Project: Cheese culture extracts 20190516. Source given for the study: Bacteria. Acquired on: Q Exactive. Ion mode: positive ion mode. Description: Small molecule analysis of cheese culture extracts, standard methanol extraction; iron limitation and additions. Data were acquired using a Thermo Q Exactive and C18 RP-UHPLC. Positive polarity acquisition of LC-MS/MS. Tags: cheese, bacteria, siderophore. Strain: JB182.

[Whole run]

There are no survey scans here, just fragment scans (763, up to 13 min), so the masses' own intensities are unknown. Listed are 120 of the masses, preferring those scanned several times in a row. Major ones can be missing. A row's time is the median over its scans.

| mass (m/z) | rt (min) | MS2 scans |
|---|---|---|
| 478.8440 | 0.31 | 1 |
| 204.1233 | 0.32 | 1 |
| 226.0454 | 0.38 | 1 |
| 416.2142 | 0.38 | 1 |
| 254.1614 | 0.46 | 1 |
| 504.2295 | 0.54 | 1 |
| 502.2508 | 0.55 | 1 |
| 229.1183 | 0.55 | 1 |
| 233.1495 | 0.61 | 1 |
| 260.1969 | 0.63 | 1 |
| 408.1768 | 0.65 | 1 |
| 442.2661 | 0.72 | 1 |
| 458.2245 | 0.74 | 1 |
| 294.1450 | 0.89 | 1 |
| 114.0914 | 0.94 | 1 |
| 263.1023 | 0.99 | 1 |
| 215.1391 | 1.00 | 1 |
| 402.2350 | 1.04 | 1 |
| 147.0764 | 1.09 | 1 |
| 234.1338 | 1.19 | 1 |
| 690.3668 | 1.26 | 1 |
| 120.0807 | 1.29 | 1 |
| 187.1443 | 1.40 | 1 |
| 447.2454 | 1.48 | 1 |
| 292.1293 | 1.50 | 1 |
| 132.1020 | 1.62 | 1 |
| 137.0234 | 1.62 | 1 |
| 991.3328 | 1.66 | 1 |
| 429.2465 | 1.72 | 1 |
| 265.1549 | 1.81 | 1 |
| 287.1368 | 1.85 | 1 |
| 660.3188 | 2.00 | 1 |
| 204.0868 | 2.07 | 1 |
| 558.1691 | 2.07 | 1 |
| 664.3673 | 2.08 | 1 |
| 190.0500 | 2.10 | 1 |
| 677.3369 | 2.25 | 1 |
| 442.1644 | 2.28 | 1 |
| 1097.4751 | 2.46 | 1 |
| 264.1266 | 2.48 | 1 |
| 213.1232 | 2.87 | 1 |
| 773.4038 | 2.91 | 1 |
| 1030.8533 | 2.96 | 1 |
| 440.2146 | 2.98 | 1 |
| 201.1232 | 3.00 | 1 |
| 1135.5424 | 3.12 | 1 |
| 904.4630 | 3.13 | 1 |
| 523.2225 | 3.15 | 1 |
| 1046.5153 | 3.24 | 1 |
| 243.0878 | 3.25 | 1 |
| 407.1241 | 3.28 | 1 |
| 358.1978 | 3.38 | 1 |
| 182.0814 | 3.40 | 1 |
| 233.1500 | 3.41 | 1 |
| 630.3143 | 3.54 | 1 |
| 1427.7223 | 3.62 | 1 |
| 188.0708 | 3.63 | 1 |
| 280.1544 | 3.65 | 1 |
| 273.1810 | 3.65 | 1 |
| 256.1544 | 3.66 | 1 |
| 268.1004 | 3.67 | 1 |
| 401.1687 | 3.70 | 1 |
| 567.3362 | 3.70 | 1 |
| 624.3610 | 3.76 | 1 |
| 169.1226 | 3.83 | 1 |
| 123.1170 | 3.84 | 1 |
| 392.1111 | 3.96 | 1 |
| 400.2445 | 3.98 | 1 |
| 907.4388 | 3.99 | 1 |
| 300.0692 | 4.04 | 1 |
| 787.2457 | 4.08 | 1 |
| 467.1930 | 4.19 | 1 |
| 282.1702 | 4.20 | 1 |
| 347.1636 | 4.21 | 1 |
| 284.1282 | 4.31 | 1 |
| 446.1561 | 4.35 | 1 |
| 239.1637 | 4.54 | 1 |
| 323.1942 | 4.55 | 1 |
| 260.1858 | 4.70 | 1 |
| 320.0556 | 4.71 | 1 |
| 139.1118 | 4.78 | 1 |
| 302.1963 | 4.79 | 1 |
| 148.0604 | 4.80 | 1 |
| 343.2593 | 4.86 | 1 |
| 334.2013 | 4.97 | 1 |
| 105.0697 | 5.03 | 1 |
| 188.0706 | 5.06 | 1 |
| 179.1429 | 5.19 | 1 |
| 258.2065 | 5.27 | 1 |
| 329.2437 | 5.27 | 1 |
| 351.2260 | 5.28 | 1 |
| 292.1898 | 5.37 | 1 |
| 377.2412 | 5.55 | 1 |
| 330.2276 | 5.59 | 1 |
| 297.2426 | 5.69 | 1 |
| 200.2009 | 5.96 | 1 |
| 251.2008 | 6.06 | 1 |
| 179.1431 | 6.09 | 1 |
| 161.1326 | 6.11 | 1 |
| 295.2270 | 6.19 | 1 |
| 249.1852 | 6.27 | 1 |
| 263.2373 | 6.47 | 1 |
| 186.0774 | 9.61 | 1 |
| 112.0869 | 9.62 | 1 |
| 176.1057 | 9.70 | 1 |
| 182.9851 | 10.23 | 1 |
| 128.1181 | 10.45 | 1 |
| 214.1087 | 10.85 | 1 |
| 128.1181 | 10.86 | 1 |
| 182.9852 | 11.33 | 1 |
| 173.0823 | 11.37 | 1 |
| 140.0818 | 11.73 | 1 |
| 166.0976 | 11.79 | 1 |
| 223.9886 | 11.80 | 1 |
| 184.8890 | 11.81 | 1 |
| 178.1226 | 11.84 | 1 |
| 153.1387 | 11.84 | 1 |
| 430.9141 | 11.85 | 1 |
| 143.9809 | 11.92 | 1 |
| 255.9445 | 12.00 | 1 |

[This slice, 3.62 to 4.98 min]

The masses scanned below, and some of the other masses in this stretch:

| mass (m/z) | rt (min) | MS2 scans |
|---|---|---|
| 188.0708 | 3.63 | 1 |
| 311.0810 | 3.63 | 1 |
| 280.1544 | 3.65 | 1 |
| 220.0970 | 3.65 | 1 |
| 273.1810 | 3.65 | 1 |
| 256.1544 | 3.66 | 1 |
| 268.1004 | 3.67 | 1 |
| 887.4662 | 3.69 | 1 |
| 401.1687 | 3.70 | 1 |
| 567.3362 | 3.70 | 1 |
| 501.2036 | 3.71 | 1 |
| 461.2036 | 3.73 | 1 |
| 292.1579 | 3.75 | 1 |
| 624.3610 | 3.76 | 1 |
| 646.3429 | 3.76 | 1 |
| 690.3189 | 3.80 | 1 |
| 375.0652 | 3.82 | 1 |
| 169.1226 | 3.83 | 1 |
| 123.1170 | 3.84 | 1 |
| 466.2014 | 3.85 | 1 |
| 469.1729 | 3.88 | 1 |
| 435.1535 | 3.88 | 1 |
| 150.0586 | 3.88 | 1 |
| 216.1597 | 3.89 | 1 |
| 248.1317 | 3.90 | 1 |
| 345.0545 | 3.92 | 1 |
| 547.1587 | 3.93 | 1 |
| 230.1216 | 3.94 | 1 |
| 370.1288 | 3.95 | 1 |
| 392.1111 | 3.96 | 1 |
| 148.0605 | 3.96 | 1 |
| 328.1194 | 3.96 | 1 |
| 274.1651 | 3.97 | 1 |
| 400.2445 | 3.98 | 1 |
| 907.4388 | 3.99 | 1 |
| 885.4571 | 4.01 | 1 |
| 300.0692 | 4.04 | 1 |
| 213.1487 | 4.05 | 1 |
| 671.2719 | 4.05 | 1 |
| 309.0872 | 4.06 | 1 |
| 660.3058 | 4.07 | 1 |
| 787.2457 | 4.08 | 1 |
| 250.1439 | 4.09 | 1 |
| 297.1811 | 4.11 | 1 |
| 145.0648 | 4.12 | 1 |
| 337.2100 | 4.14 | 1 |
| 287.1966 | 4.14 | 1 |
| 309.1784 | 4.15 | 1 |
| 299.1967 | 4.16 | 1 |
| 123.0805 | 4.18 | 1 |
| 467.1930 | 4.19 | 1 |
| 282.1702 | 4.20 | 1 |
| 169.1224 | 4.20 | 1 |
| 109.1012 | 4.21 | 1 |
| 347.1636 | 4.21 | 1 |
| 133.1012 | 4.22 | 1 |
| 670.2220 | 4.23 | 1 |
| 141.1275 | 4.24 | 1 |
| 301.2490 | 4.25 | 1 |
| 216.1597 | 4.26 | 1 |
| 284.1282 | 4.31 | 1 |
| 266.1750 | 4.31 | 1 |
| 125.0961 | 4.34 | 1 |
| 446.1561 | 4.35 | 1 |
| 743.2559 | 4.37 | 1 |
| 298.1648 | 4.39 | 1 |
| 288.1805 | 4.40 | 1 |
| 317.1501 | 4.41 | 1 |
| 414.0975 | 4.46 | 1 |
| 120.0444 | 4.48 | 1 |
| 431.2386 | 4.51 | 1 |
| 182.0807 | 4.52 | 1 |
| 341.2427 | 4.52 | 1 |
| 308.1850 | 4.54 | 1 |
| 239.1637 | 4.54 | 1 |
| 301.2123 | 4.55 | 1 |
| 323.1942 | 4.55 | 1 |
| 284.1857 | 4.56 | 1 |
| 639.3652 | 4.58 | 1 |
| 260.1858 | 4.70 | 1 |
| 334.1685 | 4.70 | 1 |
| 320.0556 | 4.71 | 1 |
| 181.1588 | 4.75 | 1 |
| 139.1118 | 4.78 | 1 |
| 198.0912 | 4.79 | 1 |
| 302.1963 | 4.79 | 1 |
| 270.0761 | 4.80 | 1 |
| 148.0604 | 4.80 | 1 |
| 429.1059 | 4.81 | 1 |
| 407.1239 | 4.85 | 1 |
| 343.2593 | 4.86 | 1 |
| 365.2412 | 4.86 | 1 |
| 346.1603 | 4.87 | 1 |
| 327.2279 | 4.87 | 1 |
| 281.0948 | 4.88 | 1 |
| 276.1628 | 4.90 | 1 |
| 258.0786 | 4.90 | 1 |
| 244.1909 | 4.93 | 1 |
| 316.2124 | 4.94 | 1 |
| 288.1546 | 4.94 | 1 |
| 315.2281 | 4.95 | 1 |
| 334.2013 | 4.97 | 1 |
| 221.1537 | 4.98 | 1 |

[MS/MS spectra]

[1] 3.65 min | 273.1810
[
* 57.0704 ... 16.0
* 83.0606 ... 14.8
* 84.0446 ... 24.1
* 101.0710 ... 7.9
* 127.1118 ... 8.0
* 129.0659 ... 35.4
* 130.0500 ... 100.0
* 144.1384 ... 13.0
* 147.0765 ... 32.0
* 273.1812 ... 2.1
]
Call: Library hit: CCCCCCCC(=O)NC(CCC(N)=O)C(=O)O; C13H24N2O4; [M+H]+.
Peak assignments:
273.1812 = C13H25N2O4+ (precursor)
147.0765 = C5H11N2O3+ loss of C8H14O
144.1384 = C8H18NO+ loss of C5H7NO3
130.0500 = C5H8NO3+ loss of C8H17NO
129.0659 = C5H9N2O2+ loss of C8H16O2
127.1118 = C8H15O+ loss of C5H10N2O3
101.0710 = C4H9N2O+ loss of C9H16O3
84.0446 = C4H6NO+ loss of C9H19NO3
83.0606 = C4H7N2+ loss of C9H18O4
57.0704 = C4H9+

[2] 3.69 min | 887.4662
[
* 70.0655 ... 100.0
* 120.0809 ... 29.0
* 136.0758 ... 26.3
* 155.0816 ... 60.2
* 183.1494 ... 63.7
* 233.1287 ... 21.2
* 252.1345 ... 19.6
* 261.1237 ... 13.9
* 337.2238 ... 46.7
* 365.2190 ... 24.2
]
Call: Ion C46H63N8O10+, likely [M+H]+ of C46H62N8O10; structure open. Estimated probability 0.96.
Structure candidates for C46H62N8O10 [M+H]+, most likely first:
CCC(C)C(NC(=O)C1CCCN1C(=O)CNC(=O)C1CCCN1C(=O)C(Cc1ccccc1)NC(=O)C1CCCN1C(=O)C(N)Cc1ccc(O)cc1)C(=O)N1CCCC1C(=O)O (49%)
CC(C)CC(NC(=O)C1CCCN1C(=O)CNC(=O)C1CCCN1C(=O)C(Cc1ccccc1)NC(=O)C1CCCN1C(=O)C(N)Cc1ccc(O)cc1)C(=O)N1CCCC1C(=O)O (in silico) (4%)
none of these (47%)
Peak assignments:
337.2238 = C17H29N4O3+
261.1237 = C14H17N2O3+
252.1345 = C12H18N3O3+
233.1287 = C13H17N2O2+
183.1494 = C10H19N2O+
155.0816 = C7H11N2O2+
136.0758 = C8H10NO+
120.0809 = C8H10N+
70.0655 = C4H8N+

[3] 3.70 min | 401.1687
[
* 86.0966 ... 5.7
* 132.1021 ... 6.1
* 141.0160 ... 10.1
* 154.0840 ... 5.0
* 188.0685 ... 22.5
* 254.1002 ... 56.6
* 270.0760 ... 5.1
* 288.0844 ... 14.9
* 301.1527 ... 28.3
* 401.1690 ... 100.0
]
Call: Ion C19H26N2NaO6+, likely [M+Na]+ of C19H26N2O6; structure open. Estimated probability 0.99.
Structure candidates for C19H26N2O6 [M+Na]+, most likely first:
CC(C)CC(NC(=O)CCC(=O)O)C(=O)NC(Cc1ccccc1)C(=O)O (in silico) (14%)
CCC(C)C(NC(=O)CCC(=O)O)C(=O)NC(Cc1ccccc1)C(=O)O (in silico) (3%)
none of these (83%)
Peak assignments:
401.1690 = C19H26N2NaO6+ (precursor)
301.1527 = C15H22N2NaO3+ loss of C4H4O3
288.0844 = C13H15NNaO5+ loss of C6H11NO
254.1002 = C10H17NNaO5+ loss of C9H9NO
188.0685 = C9H11NNaO2+
154.0840 = C6H13NNaO2+
141.0160 = C4H6NaO4+
132.1021 = C6H14NO2+
86.0966 = C5H12N+

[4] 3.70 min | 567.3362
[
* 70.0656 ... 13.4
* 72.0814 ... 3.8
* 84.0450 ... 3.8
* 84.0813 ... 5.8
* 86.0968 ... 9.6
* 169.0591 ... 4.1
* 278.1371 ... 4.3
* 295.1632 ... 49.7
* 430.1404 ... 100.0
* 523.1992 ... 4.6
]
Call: Comes out with scan 1, and the two masses fit one molecule, C13H24N2O4, as [M+H]+ there and [2M+Na]+ here. That would make the ion C26H48N4NaO8+.

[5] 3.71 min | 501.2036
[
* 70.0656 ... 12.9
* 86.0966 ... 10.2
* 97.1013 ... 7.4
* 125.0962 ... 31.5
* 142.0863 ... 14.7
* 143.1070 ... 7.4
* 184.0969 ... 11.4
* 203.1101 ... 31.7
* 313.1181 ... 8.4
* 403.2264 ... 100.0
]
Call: Losses from the precursor: H3PO4 to 403.2264. Small ions: 143.1070 C8H15O2+, 142.0863 C7H12NO2+, 125.0962 C8H13O+, 97.1013 C7H13+, 86.0966 C5H12N+, 70.0656 C4H8N+.

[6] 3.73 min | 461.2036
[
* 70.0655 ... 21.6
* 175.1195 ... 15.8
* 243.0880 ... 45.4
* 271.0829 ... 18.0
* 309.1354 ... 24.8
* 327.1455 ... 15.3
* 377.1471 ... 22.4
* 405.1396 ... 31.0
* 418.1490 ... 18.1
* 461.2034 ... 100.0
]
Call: Tentative composition C22H29N4O7+. Estimated probability 0.88.
Peak assignments:
461.2034 = C22H29N4O7+ (precursor)
418.1490 = C19H22N4O7+•
405.1396 = C18H21N4O7+ loss of C4H8
327.1455 = C17H19N4O3+ loss of C5H10O4
309.1354 = C17H17N4O2+ loss of C5H12O5
271.0829 = C13H11N4O3+ loss of C9H18O4
243.0880 = C12H11N4O2+
175.1195 = C6H15N4O2+
70.0655 = C4H8N+

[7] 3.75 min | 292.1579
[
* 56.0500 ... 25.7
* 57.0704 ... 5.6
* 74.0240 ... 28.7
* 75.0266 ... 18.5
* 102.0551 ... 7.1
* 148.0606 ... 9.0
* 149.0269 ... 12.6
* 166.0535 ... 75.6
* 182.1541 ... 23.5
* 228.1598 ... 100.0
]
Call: Ion C13H26NO4S+, likely [M+H]+ of C13H25NO4S; structure open. Estimated probability 0.99.
Structure candidates for C13H25NO4S [M+H]+, most likely first:
CCCCCCCC(=O)NC(CCS(C)=O)C(=O)O (in silico) (22%)
none of these (78%)
Peak assignments:
228.1598 = C12H22NO3+ loss of CH4OS
182.1541 = C11H20NO+ loss of C2H6O3S
166.0535 = C5H12NO3S+ loss of C8H14O
149.0269 = C5H9O3S+ loss of C8H17NO
148.0606 = C5H10NO4+ loss of C8H16S
102.0551 = C4H8NO2+ loss of C9H18O2S
75.0266 = C3H7S+
74.0240 = C2H4NO2+
57.0704 = C4H9+
56.0500 = C3H6N+

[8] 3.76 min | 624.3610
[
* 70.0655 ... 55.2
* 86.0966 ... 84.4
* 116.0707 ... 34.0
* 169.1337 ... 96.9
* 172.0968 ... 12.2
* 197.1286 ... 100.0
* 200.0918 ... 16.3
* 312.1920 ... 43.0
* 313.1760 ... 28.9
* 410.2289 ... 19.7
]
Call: Ranked ion formulas (unconfirmed): C30H50N5O9+ 0.51. If right, neutral C30H49N5O9, [M+H]+. Under C30H50N5O9+: peaks explained: 410.2289 C20H32N3O6+, 313.1760 C15H25N2O5+, 312.1920 C15H26N3O4+, 200.0918 C9H14NO4+, 197.1286 C10H17N2O2+, 172.0968 C8H14NO3+, 169.1337 C9H17N2O+, 116.0707 C5H10NO2+, 86.0966 C5H12N+, 70.0655 C4H8N+.

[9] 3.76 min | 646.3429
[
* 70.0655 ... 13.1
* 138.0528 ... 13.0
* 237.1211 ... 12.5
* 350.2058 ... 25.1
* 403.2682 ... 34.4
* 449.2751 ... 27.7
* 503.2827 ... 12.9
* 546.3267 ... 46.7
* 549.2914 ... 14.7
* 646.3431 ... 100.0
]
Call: Small ions: 70.0655 C4H8N+. Possible markers: 70.0655 (proline immonium).

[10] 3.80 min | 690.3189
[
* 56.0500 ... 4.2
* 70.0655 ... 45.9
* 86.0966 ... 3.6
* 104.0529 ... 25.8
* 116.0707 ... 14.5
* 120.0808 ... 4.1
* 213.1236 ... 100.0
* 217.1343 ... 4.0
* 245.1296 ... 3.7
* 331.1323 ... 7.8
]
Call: Ion formula C33H48N5O9S+; adduct and structure open. Estimated probability 0.93. Likely class: Polypeptides.
Peak assignments:
213.1236 = C10H17N2O3+
120.0808 = C8H10N+
116.0707 = C5H10NO2+
104.0529 = C4H10NS+
70.0655 = C4H8N+
56.0500 = C3H6N+

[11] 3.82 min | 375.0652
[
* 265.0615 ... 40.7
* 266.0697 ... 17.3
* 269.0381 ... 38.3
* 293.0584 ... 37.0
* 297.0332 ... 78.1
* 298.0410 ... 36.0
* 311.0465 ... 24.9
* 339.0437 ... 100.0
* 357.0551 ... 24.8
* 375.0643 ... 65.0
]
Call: Losses from the precursor: H2O to 357.0551, 2 H2O to 339.0437. Ranked ion formulas (unconfirmed): C17H15N2O6S+ 0.44.

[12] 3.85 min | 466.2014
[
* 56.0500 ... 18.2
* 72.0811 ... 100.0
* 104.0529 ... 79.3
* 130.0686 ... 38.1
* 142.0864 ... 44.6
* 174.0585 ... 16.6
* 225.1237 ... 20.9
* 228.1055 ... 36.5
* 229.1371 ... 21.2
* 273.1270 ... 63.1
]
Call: Small ions: 142.0864 C7H12NO2+, 72.0811 C4H10N+, 56.0500 C3H6N+. Ranked ion formulas (unconfirmed): C22H32N3O6S+ 0.21.

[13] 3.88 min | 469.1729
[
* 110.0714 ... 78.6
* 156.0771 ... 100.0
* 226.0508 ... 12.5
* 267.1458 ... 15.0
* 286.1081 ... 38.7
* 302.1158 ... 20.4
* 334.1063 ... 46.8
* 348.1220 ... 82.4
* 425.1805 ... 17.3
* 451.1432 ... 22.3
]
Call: Tentative composition C23H25N4O7+. A better scan would help confirm this. Estimated probability 0.65.
Peak assignments:
348.1220 = C19H16N4O3+•
334.1063 = C18H14N4O3+•
286.1081 = C16H16NO4+ loss of C7H9N3O3
267.1458 = C12H19N4O3+
226.0508 = C13H8NO3+
156.0771 = C6H10N3O2+
110.0714 = C5H8N3+

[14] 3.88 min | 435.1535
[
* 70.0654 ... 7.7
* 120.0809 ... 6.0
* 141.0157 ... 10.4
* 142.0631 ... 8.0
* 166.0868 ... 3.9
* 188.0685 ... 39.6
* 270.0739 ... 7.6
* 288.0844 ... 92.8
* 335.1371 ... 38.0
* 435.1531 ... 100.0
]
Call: [M+Na]+ of C22H24N2O6; a weak lead is O=C(O)CCC(=O)NC(Cc1ccccc1)C(=O)NC(Cc1ccccc1)C(=O)O or something close to it. Another ion of the same compound would help confirm this. Estimated probability 0.53.
Peak assignments:
435.1531 = C22H24N2NaO6+ (precursor)
335.1371 = C18H20N2NaO3+ loss of C4H4O3
288.0844 = C13H15NNaO5+ loss of C9H9NO
270.0739 = C13H13NNaO4+ loss of C9H11NO2
188.0685 = C9H11NNaO2+
166.0868 = C9H12NO2+
142.0631 = C8H9NNa+
141.0157 = C4H6NaO4+
120.0809 = C8H10N+
70.0654 = C4H8N+

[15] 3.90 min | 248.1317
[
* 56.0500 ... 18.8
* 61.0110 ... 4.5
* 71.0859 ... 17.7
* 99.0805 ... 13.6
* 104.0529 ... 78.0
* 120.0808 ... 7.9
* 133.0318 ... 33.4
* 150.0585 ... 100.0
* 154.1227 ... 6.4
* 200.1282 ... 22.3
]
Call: Level 2: Met-C6:0 | C11H21NO3S | [M+H]+ | CCCCCC(=O)NC(CCSC)C(=O)O A positional isomer or stereoisomer could give the same spectrum.
Peak assignments:
200.1282 = C10H18NO3+ loss of CH4S
154.1227 = C9H16NO+ loss of C2H6O2S
150.0585 = C5H12NO2S+ loss of C6H10O
133.0318 = C5H9O2S+ loss of C6H13NO
104.0529 = C4H10NS+ loss of C7H12O3
99.0805 = C6H11O+ loss of C5H11NO2S
71.0859 = C5H11+ loss of C6H11NO3S
61.0110 = C2H5S+ loss of C9H17NO3
56.0500 = C3H6N+ loss of C8H16O3S

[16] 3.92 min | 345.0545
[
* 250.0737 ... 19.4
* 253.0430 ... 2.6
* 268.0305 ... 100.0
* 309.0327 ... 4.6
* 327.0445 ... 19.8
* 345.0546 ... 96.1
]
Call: Losses from the precursor: H2O to 327.0445. Ranked ion formulas (unconfirmed): C16H13N2O5S+ 0.59. If right, neutral C16H12N2O5S, [M+H]+. Under C16H13N2O5S+: assigned product ions: 327.0445 C16H11N2O4S+, 309.0327 C16H9N2O3S+.

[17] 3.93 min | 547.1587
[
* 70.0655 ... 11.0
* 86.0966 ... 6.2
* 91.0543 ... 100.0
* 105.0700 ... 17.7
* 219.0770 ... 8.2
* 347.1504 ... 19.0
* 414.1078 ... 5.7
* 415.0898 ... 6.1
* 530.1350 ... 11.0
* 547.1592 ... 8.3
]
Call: Small ions: 105.0700 C8H9+, 91.0543 C7H7+, 86.0966 C5H12N+, 70.0655 C4H8N+. Possible markers: 91.0543 (benzyl or tropylium).

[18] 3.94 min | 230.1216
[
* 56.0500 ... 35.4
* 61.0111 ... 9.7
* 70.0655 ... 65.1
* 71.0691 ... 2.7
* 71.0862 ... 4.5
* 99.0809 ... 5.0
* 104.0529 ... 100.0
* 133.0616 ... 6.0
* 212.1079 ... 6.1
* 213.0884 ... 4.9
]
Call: Ion formula C11H20NO2S+; adduct and structure open. Estimated probability 0.96.
Peak assignments:
104.0529 = C4H10NS+ loss of C7H10O2
99.0809 = C6H11O+ loss of C5H9NOS
71.0862 = C5H11+ loss of C6H9NO2S
70.0655 = C4H8N+ loss of C7H12O2S
61.0111 = C2H5S+ loss of C9H15NO2
56.0500 = C3H6N+ loss of C8H14O2S

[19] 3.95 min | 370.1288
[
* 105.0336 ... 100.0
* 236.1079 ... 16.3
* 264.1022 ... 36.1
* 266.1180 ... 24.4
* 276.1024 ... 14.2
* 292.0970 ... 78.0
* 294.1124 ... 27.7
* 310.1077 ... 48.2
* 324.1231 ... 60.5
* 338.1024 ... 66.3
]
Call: Ion C20H20NO6+, likely [M+H]+ of C20H19NO6; structure open. Estimated probability 0.85.
Peak assignments:
338.1024 = C19H16NO5+ loss of CH4O
324.1231 = C19H18NO4+ loss of CH2O2
310.1077 = C18H16NO4+ loss of C2H4O2
294.1124 = C18H16NO3+ loss of C2H4O3
292.0970 = C18H14NO3+ loss of C2H6O3
276.1024 = C18H14NO2+ loss of C2H6O4
266.1180 = C17H16NO2+ loss of C3H4O4
264.1022 = C17H14NO2+ loss of C3H6O4
236.1079 = C16H14NO+ loss of C4H6O5
105.0336 = C7H5O+

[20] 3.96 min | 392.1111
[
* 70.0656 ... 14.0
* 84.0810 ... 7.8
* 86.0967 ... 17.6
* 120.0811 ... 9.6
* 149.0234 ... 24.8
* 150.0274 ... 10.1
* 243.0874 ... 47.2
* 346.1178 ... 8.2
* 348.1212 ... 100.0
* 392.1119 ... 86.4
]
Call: Elutes with scan 19, and together they fit one molecule, C20H19NO6, as [M+H]+ there and [M+Na]+ here. The ion is then C20H19NNaO6+.
Peak assignments:
392.1119 = C20H19NNaO6+ (precursor)
348.1212 = C19H19NNaO4+ loss of CO2
243.0874 = C11H15O6+ loss of C9H4NNa
149.0234 = C8H5O3+
120.0811 = C8H10N+
86.0967 = C5H12N+
84.0810 = C5H10N+
70.0656 = C4H8N+

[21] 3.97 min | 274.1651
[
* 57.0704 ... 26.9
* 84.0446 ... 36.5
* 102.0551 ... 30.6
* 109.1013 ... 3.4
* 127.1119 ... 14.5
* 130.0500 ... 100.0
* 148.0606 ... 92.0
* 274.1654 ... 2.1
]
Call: Glu-C8:0, C13H23NO5, [M+H]+, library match (level 2). SMILES CCCCCCCC(=O)NC(CCC(=O)O)C(=O)O Stereochemistry is not determined.
Peak assignments:
274.1654 = C13H24NO5+ (precursor)
148.0606 = C5H10NO4+ loss of C8H14O
130.0500 = C5H8NO3+ loss of C8H16O2
127.1119 = C8H15O+ loss of C5H9NO4
109.1013 = C8H13+ loss of C5H11NO5
102.0551 = C4H8NO2+ loss of C9H16O3
84.0446 = C4H6NO+ loss of C9H18O4
57.0704 = C4H9+

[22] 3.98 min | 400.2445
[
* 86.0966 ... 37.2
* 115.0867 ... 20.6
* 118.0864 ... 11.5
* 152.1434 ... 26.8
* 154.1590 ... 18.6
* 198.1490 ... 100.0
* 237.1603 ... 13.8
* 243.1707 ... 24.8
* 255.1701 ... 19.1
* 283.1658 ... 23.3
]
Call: Tentative composition C19H34N3O6+. Estimated probability 0.68.
Peak assignments:
283.1658 = C14H23N2O4+ loss of C5H11NO2
255.1701 = C13H23N2O3+ loss of C6H11NO3
243.1707 = C12H23N2O3+ loss of C7H11NO3
237.1603 = C13H21N2O2+ loss of C6H13NO4
198.1490 = C11H20NO2+
154.1590 = C10H20N+
152.1434 = C10H18N+
118.0864 = C5H12NO2+
115.0867 = C5H11N2O+
86.0966 = C5H12N+

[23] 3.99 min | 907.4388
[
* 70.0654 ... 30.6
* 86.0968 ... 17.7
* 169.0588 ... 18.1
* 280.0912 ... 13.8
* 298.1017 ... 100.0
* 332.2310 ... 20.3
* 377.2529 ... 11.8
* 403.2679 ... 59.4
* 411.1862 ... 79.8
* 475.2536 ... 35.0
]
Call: Small ions: 86.0968 C5H12N+, 70.0654 C4H8N+. Possible markers: 86.0968 (leucine or isoleucine immonium), 70.0654 (proline immonium).

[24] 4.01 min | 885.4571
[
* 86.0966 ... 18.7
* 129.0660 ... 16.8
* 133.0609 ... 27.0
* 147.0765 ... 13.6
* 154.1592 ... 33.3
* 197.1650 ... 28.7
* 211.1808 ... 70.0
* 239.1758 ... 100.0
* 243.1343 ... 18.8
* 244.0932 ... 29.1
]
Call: Small ions: 154.1592 C10H20N+, 147.0765 C5H11N2O3+, 129.0660 C5H9N2O2+, 86.0966 C5H12N+. Possible markers: 86.0966 (leucine or isoleucine immonium).

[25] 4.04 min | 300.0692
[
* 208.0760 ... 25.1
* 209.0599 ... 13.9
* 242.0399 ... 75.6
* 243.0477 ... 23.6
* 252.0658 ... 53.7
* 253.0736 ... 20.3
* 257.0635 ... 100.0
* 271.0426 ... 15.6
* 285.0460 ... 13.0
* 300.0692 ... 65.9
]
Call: Ion formula C16H14NO3S+; adduct and structure open. Estimated probability 0.99.
Peak assignments:
300.0692 = C16H14NO3S+ (precursor)
285.0460 = C15H11NO3S+•
271.0426 = C15H11O3S+ loss of CH3N
257.0635 = C15H13O2S+ loss of HNCO
253.0736 = C15H11NO3+•
252.0658 = C15H10NO3+ loss of CH4S
243.0477 = C14H11O2S+ loss of C2H3NO
242.0399 = C14H10O2S+•
209.0599 = C14H9O2+ loss of C2H5NOS
208.0760 = C14H10NO+ loss of C2H4O2S

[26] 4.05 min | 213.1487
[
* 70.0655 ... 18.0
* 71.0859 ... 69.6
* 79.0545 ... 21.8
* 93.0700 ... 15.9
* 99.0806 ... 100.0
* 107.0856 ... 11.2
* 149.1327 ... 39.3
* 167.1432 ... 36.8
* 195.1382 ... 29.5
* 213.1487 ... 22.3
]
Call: The ion is best explained as C12H21O3+.
Peak assignments:
213.1487 = C12H21O3+ (precursor)
195.1382 = C12H19O2+ loss of H2O
167.1432 = C11H19O+ loss of CH2O2
149.1327 = C11H17+ loss of CH2O2 + H2O
107.0856 = C8H11+ loss of C4H10O3
99.0806 = C6H11O+ loss of C6H10O2
93.0700 = C7H9+ loss of C5H12O3
79.0545 = C6H7+ loss of C6H14O3
71.0859 = C5H11+ loss of C7H10O3

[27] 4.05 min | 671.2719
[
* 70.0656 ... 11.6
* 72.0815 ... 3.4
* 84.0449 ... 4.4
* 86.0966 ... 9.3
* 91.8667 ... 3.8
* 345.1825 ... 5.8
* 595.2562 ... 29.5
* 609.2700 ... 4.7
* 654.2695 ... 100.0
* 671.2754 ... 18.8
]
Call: Tentative composition C36H39N4O9+. Estimated probability 0.54.
Peak assignments:
671.2754 = C36H39N4O9+ (precursor)
654.2695 = C36H38N4O8+•
609.2700 = C35H37N4O6+ loss of CH2O3
595.2562 = C34H35N4O6+ loss of C2H4O3
86.0966 = C5H12N+
84.0449 = C4H6NO+
70.0656 = C4H8N+

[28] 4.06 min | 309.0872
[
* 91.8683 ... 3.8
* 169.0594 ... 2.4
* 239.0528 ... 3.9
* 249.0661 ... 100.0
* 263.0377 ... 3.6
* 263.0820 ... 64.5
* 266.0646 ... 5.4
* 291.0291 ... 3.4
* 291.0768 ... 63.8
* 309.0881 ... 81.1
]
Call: Ion C17H13N2O4+, likely [M+H]+ of C17H12N2O4; structure open. Estimated probability 0.87.
Structure candidates for C17H12N2O4 [M+H]+, most likely first:
Chaetominedione, O=c1[nH]c(O)c2cc3ccccc3nc2c1-c1ccc(CO)o1 (29%)
Flazin, O=C(O)c1cc2c([nH]c3ccccc32)c(-c2ccc(CO)o2)n1 (22%)
COC(=O)C1(O)c2ccccc2N=C2C(=O)c3ccccc3N21 (11%)
none of these (38%)
Peak assignments:
309.0881 = C17H13N2O4+ (precursor)
291.0768 = C17H11N2O3+ loss of H2O
263.0820 = C16H11N2O2+ loss of CH2O2
249.0661 = C15H9N2O2+ loss of C2H4O2

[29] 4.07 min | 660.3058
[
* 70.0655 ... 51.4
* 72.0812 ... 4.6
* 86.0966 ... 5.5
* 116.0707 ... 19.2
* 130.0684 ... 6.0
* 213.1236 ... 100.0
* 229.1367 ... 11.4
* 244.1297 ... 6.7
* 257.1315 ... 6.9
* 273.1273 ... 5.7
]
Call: Small ions: 116.0707 C5H10NO2+, 86.0966 C5H12N+, 70.0655 C4H8N+. Possible markers: 70.0655 (proline immonium).

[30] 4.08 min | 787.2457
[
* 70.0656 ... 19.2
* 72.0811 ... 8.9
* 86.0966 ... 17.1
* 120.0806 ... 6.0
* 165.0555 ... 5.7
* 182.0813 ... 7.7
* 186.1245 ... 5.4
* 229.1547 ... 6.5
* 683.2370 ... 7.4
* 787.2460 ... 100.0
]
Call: Small ions: 120.0806 C8H10N+, 86.0966 C5H12N+, 72.0811 C4H10N+, 70.0656 C4H8N+. Possible markers: 120.0806 (phenylalanine immonium), 86.0966 (leucine or isoleucine immonium), 70.0656 (proline immonium).

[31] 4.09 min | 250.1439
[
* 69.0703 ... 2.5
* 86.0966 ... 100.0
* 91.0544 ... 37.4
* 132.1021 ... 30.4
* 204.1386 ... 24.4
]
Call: Ion formula C14H20NO3+; adduct and structure open. Estimated probability 1.00.
Peak assignments:
204.1386 = C13H18NO+ loss of CH2O2
132.1021 = C6H14NO2+ loss of C8H6O
91.0544 = C7H7+ loss of C7H13NO3
86.0966 = C5H12N+ loss of C9H8O3

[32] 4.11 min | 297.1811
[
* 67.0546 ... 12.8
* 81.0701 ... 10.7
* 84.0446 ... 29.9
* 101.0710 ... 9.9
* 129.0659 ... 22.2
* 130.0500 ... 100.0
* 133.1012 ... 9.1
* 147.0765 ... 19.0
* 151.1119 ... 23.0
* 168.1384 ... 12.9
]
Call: Ion C15H25N2O4+, likely [M+H]+ of C15H24N2O4; structure open. Estimated probability 0.74.
Peak assignments:
168.1384 = C10H18NO+ loss of C5H7NO3
151.1119 = C10H15O+ loss of C5H10N2O3
147.0765 = C5H11N2O3+ loss of C10H14O
133.1012 = C10H13+ loss of C5H12N2O4
130.0500 = C5H8NO3+ loss of C10H17NO
129.0659 = C5H9N2O2+ loss of C10H16O2
101.0710 = C4H9N2O+ loss of C11H16O3
84.0446 = C4H6NO+
81.0701 = C6H9+
67.0546 = C5H7+

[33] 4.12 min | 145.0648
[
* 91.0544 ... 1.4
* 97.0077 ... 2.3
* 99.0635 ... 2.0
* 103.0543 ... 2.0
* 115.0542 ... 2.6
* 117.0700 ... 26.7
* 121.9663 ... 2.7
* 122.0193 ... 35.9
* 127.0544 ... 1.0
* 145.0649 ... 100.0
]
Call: Ion formula C10H9O+; adduct and structure open. A better scan would help confirm this.

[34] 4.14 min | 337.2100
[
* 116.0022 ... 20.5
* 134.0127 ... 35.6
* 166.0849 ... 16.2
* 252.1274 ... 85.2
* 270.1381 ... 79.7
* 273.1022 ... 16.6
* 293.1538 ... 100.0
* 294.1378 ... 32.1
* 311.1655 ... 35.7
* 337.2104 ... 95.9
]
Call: Ion formula C16H30N2NaO4+; adduct and structure open. A better scan would help confirm this. Some main peaks are unassigned, so the spectrum may be mixed.

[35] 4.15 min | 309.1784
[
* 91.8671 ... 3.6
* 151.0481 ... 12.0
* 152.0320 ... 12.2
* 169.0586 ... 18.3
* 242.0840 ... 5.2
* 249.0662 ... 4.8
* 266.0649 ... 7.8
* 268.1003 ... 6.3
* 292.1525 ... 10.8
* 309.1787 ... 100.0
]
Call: Ion C14H26N2NaO4+, likely [M+Na]+ of C14H26N2O4; structure open. Estimated probability 0.97. Likely class: Carboxylic acids and derivatives.
Structure candidates for C14H26N2O4 [M+Na]+, most likely first:
5-amino-2-(nonanoylamino)-5-oxopentanoic acid, CCCCCCCCC(=O)NC(CCC(N)=O)C(=O)O (in silico) (8%)
CC(C)CCCCCC(=O)NC(CCC(N)=O)C(=O)O (in silico) (6%)
none of these (86%)
Peak assignments:
309.1787 = C14H26N2NaO4+ (precursor)
292.1525 = C14H23NNaO4+ loss of NH3
169.0586 = C5H10N2NaO3+ loss of C9H16O
152.0320 = C5H7NNaO3+ loss of C9H19NO
151.0481 = C5H8N2NaO2+ loss of C9H18O2

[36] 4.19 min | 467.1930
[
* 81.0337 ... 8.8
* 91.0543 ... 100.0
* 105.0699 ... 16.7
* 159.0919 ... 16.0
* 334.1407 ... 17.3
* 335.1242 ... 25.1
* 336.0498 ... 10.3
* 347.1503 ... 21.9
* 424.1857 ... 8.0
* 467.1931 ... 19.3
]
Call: Ion C24H27N4O6+, likely [M+H]+ of C24H26N4O6; structure open. Estimated probability 0.85.
Peak assignments:
467.1931 = C24H27N4O6+ (precursor)
336.0498 = C18H10NO6+ loss of C6H17N3
335.1242 = C16H19N2O6+ loss of C8H8N2
334.1407 = C16H20N3O5+ loss of C8H7NO
159.0919 = C10H11N2+
105.0699 = C8H9+
91.0543 = C7H7+
81.0337 = C5H5O+

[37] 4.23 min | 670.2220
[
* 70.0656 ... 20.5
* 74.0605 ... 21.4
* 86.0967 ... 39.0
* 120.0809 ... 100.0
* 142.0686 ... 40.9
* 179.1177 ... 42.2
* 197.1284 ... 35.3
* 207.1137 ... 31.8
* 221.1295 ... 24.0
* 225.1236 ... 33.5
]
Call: Small ions: 120.0809 C8H10N+, 86.0967 C5H12N+, 74.0605 C3H8NO+, 70.0656 C4H8N+. Possible markers: 120.0809 (phenylalanine immonium), 86.0967 (leucine or isoleucine immonium), 70.0656 (proline immonium).

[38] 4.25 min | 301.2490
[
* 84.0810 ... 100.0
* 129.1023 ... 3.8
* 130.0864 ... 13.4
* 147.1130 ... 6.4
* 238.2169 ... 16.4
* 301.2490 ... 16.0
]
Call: [M+H]+ of C16H32N2O3; best candidate, uncertain: Lys-C10:0, CCCCCCCCCC(=O)NC(CCCCN)C(=O)O. Estimated probability 0.51.
Structure candidates for C16H32N2O3 [M+H]+, most likely first:
Lys-C10:0, CCCCCCCCCC(=O)NC(CCCCN)C(=O)O (51%)
C10:0 N-Acyl Lysine, CCCCCCCCCC(=O)NCCCCC(N)C(=O)O (4%)
none of these (45%)
Peak assignments:
301.2490 = C16H33N2O3+ (precursor)
238.2169 = C15H28NO+ loss of CH5NO2
147.1130 = C6H15N2O2+ loss of C10H18O
130.0864 = C6H12NO2+ loss of C10H21NO
84.0810 = C5H10N+

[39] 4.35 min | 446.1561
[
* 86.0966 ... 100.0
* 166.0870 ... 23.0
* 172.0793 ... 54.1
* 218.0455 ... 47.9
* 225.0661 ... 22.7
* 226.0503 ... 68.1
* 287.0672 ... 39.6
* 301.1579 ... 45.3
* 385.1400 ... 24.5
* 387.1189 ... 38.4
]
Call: Small ions: 86.0966 C5H12N+. Possible markers: 86.0966 (leucine or isoleucine immonium).

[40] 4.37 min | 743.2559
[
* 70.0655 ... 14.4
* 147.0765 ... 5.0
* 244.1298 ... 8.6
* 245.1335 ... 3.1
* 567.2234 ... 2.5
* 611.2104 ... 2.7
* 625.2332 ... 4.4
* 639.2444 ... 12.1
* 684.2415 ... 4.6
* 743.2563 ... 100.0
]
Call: Losses from the precursor: C6H8O6 to 567.2234. Small ions: 147.0765 C5H11N2O3+, 70.0655 C4H8N+. Possible markers: 70.0655 (proline immonium). Ranked ion formulas (unconfirmed): C38H39N4O12+ 0.11.

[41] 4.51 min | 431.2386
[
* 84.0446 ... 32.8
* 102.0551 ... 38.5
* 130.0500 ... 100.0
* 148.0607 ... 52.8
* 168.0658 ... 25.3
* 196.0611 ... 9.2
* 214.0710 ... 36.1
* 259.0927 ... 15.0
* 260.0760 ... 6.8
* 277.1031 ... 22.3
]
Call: Tentative composition C20H35N2O8+. Estimated probability 0.83.
Peak assignments:
277.1031 = C10H17N2O7+ loss of C10H18O
260.0760 = C10H14NO7+ loss of C10H21NO
259.0927 = C10H15N2O6+ loss of C10H20O2
214.0710 = C9H12NO5+
196.0611 = C9H10NO4+
168.0658 = C8H10NO3+
148.0607 = C5H10NO4+
130.0500 = C5H8NO3+
102.0551 = C4H8NO2+
84.0446 = C4H6NO+

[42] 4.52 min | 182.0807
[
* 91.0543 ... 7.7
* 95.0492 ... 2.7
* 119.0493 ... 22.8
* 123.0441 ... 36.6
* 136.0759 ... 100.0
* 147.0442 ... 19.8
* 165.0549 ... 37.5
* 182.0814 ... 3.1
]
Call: C9H11NO3, seen as [M+H]+. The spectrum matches Tyrosine, NC(Cc1ccc(O)cc1)C(=O)O (MSI level 2).
Peak assignments:
182.0814 = C9H12NO3+ (precursor)
165.0549 = C9H9O3+ loss of NH3
147.0442 = C9H7O2+ loss of H2O + NH3
136.0759 = C8H10NO+ loss of CH2O2
123.0441 = C7H7O2+ loss of C2H5NO
119.0493 = C8H7O+ loss of CH5NO2
95.0492 = C6H7O+ loss of C3H5NO2
91.0543 = C7H7+ loss of C2H5NO3

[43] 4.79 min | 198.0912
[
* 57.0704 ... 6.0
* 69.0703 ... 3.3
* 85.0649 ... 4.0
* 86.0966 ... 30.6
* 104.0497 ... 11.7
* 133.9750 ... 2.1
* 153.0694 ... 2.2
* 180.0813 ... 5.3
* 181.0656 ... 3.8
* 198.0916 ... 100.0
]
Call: Ion formula C13H12NO+; adduct and structure open.

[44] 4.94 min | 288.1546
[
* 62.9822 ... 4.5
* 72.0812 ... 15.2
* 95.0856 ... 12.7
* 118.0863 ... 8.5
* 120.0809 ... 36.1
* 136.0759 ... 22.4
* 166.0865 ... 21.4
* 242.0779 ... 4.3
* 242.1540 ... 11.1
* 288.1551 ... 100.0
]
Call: Small ions: 166.0865 C9H12NO2+, 136.0759 C8H10NO+, 120.0809 C8H10N+, 118.0863 C5H12NO2+, 95.0856 C7H11+, 72.0812 C4H10N+. Possible markers: 136.0759 (tyrosine immonium), 120.0809 (phenylalanine immonium).

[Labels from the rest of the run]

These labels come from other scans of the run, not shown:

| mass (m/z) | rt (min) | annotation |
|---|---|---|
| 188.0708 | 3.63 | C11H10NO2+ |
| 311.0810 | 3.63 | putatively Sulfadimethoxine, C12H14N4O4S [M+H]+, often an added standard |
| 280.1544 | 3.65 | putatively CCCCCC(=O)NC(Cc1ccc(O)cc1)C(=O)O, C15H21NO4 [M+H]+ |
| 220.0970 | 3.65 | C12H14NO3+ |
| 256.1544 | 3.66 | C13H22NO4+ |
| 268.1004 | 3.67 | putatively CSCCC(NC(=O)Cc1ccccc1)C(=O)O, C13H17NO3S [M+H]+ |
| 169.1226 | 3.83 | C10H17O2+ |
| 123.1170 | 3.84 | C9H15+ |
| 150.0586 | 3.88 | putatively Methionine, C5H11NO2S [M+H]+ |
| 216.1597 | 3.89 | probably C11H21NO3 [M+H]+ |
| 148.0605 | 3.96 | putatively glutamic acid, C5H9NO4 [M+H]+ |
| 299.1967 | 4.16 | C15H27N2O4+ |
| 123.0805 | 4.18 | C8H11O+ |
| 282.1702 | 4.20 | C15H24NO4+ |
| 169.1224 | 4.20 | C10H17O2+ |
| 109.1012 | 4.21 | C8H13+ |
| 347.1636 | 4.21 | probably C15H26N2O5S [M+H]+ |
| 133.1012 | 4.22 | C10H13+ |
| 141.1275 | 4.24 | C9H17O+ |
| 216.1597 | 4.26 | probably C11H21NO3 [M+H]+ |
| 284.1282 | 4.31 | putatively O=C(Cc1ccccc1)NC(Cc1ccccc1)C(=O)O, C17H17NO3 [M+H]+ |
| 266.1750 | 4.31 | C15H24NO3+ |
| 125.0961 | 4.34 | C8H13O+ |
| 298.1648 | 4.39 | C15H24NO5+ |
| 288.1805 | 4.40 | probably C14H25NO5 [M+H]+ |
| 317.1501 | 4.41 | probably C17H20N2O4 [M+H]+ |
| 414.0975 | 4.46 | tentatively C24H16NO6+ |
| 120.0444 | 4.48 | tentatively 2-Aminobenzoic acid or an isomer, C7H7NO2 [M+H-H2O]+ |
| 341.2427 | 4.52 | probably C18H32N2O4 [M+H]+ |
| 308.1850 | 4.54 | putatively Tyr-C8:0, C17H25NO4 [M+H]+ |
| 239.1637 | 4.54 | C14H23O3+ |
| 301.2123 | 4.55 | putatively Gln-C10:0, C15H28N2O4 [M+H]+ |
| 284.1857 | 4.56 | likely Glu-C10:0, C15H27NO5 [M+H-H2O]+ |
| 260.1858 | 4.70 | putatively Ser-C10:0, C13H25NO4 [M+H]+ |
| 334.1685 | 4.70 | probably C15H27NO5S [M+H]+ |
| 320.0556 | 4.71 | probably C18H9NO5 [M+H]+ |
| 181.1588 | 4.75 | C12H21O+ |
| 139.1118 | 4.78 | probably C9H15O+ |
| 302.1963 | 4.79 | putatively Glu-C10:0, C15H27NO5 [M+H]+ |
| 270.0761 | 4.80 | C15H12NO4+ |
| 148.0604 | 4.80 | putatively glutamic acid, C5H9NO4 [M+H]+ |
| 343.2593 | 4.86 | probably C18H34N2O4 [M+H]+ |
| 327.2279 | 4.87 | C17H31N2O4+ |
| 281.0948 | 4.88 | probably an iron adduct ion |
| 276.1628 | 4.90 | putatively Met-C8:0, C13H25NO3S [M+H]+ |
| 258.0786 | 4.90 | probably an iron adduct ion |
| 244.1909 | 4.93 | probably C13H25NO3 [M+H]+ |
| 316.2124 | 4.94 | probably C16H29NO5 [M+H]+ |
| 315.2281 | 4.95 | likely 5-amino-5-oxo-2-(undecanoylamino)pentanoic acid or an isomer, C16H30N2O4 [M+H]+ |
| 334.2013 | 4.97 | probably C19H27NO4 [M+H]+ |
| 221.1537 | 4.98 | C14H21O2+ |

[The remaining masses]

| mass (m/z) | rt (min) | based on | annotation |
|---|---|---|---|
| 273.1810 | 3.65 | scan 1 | putatively CCCCCCCC(=O)NC(CCC(N)=O)C(=O)O, C13H24N2O4 [M+H]+ |
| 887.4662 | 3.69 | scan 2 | probably C46H62N8O10 [M+H]+ |
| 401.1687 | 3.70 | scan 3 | probably C19H26N2O6 [M+Na]+ |
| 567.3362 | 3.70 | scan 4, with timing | probably [2M+Na]+ of the molecule that gives 273.1810 (putatively CCCCCCCC(=O)NC(CCC(N)=O)C(=O)O) |
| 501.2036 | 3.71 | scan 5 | unknown |
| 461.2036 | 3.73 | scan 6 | tentatively C22H29N4O7+ |
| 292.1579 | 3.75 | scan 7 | probably C13H25NO4S [M+H]+ |
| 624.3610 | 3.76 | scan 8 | unknown |
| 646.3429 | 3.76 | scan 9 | unknown |
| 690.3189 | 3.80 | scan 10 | C33H48N5O9S+ |
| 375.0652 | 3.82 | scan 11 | unknown |
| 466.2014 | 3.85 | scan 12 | unknown |
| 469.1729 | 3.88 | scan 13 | tentatively C23H25N4O7+ |
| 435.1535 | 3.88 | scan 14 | tentatively O=C(O)CCC(=O)NC(Cc1ccccc1)C(=O)NC(Cc1ccccc1)C(=O)O or an isomer, C22H24N2O6 [M+Na]+ |
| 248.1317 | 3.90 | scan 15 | putatively Met-C6:0, C11H21NO3S [M+H]+ |
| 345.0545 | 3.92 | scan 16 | unknown |
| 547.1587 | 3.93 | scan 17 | unknown |
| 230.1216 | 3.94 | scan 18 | C11H20NO2S+ |
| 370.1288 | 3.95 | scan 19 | probably C20H19NO6 [M+H]+ |
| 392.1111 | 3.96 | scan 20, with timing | probably [M+Na]+ of the molecule that gives 370.1288 (C20H19NO6) |
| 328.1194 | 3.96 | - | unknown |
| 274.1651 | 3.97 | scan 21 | putatively Glu-C8:0, C13H23NO5 [M+H]+ |
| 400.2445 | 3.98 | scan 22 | tentatively C19H34N3O6+ |
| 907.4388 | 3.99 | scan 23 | unknown |
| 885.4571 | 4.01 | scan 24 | unknown |
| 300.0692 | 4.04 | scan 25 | C16H14NO3S+ |
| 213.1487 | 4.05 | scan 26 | C12H21O3+ |
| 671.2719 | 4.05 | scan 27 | tentatively C36H39N4O9+ |
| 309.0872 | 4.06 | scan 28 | probably C17H12N2O4 [M+H]+ |
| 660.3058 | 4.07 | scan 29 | unknown |
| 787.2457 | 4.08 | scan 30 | unknown |
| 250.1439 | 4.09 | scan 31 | C14H20NO3+ |
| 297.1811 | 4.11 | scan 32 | probably C15H24N2O4 [M+H]+ |
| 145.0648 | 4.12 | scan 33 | probably C10H9O+ |
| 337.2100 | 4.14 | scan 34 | probably C16H30N2NaO4+ (the spectrum may be mixed) |
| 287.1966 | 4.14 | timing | probably [M+H]+ of the molecule that gives 309.1784 (C14H26N2O4) |
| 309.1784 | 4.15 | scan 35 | probably C14H26N2O4 [M+Na]+ |
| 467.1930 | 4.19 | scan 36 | probably C24H26N4O6 [M+H]+ |
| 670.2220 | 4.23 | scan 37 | unknown |
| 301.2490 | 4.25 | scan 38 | tentatively Lys-C10:0, C16H32N2O3 [M+H]+ |
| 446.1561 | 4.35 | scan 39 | unknown |
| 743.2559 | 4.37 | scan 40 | unknown |
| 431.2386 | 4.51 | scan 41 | tentatively C20H35N2O8+ |
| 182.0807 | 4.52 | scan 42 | putatively Tyrosine, C9H11NO3 [M+H]+ |
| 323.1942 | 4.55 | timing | probably [M+Na]+ of the molecule that gives 301.2123 (putatively Gln-C10:0) |
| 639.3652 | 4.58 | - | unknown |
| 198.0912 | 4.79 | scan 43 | probably C13H12NO+ |
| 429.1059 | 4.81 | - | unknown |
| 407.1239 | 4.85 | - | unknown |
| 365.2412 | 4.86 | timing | probably [M+Na]+ of the molecule that gives 343.2593 (C18H34N2O4) |
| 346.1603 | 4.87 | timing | probably [M+2Na-H]+ of the molecule that gives 302.1963 (putatively Glu-C10:0) |
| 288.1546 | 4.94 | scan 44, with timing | probably [M+2Na-H]+ of the molecule that gives 244.1909 (C13H25NO3) |

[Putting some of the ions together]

- At 3.65 min, 2 masses probably come from one molecule, putatively CCCCCCCC(=O)NC(CCC(N)=O)C(=O)O (C13H24N2O4): 273.1810 [M+H]+ and 567.3362 [2M+Na]+.
- At 3.95 min, 2 masses probably come from one molecule, C20H19NO6: 370.1288 [M+H]+ and 392.1111 [M+Na]+.
- At 4.15 min, 2 masses probably come from one molecule, C14H26N2O4: 309.1784 [M+Na]+ and 287.1966 [M+H]+.
- At 4.55 min, 2 masses probably come from one molecule, putatively Gln-C10:0 (C15H28N2O4): 301.2123 [M+H]+ and 323.1942 [M+Na]+.
- At 4.79 min, 2 masses probably come from one molecule, putatively Glu-C10:0 (C15H27NO5): 302.1963 [M+H]+ and 346.1603 [M+2Na-H]+.
- At 4.86 min, 2 masses probably come from one molecule, C18H34N2O4: 343.2593 [M+H]+ and 365.2412 [M+Na]+.
- At 4.93 min, 2 masses probably come from one molecule, C13H25NO3: 244.1909 [M+H]+ and 288.1546 [M+2Na-H]+.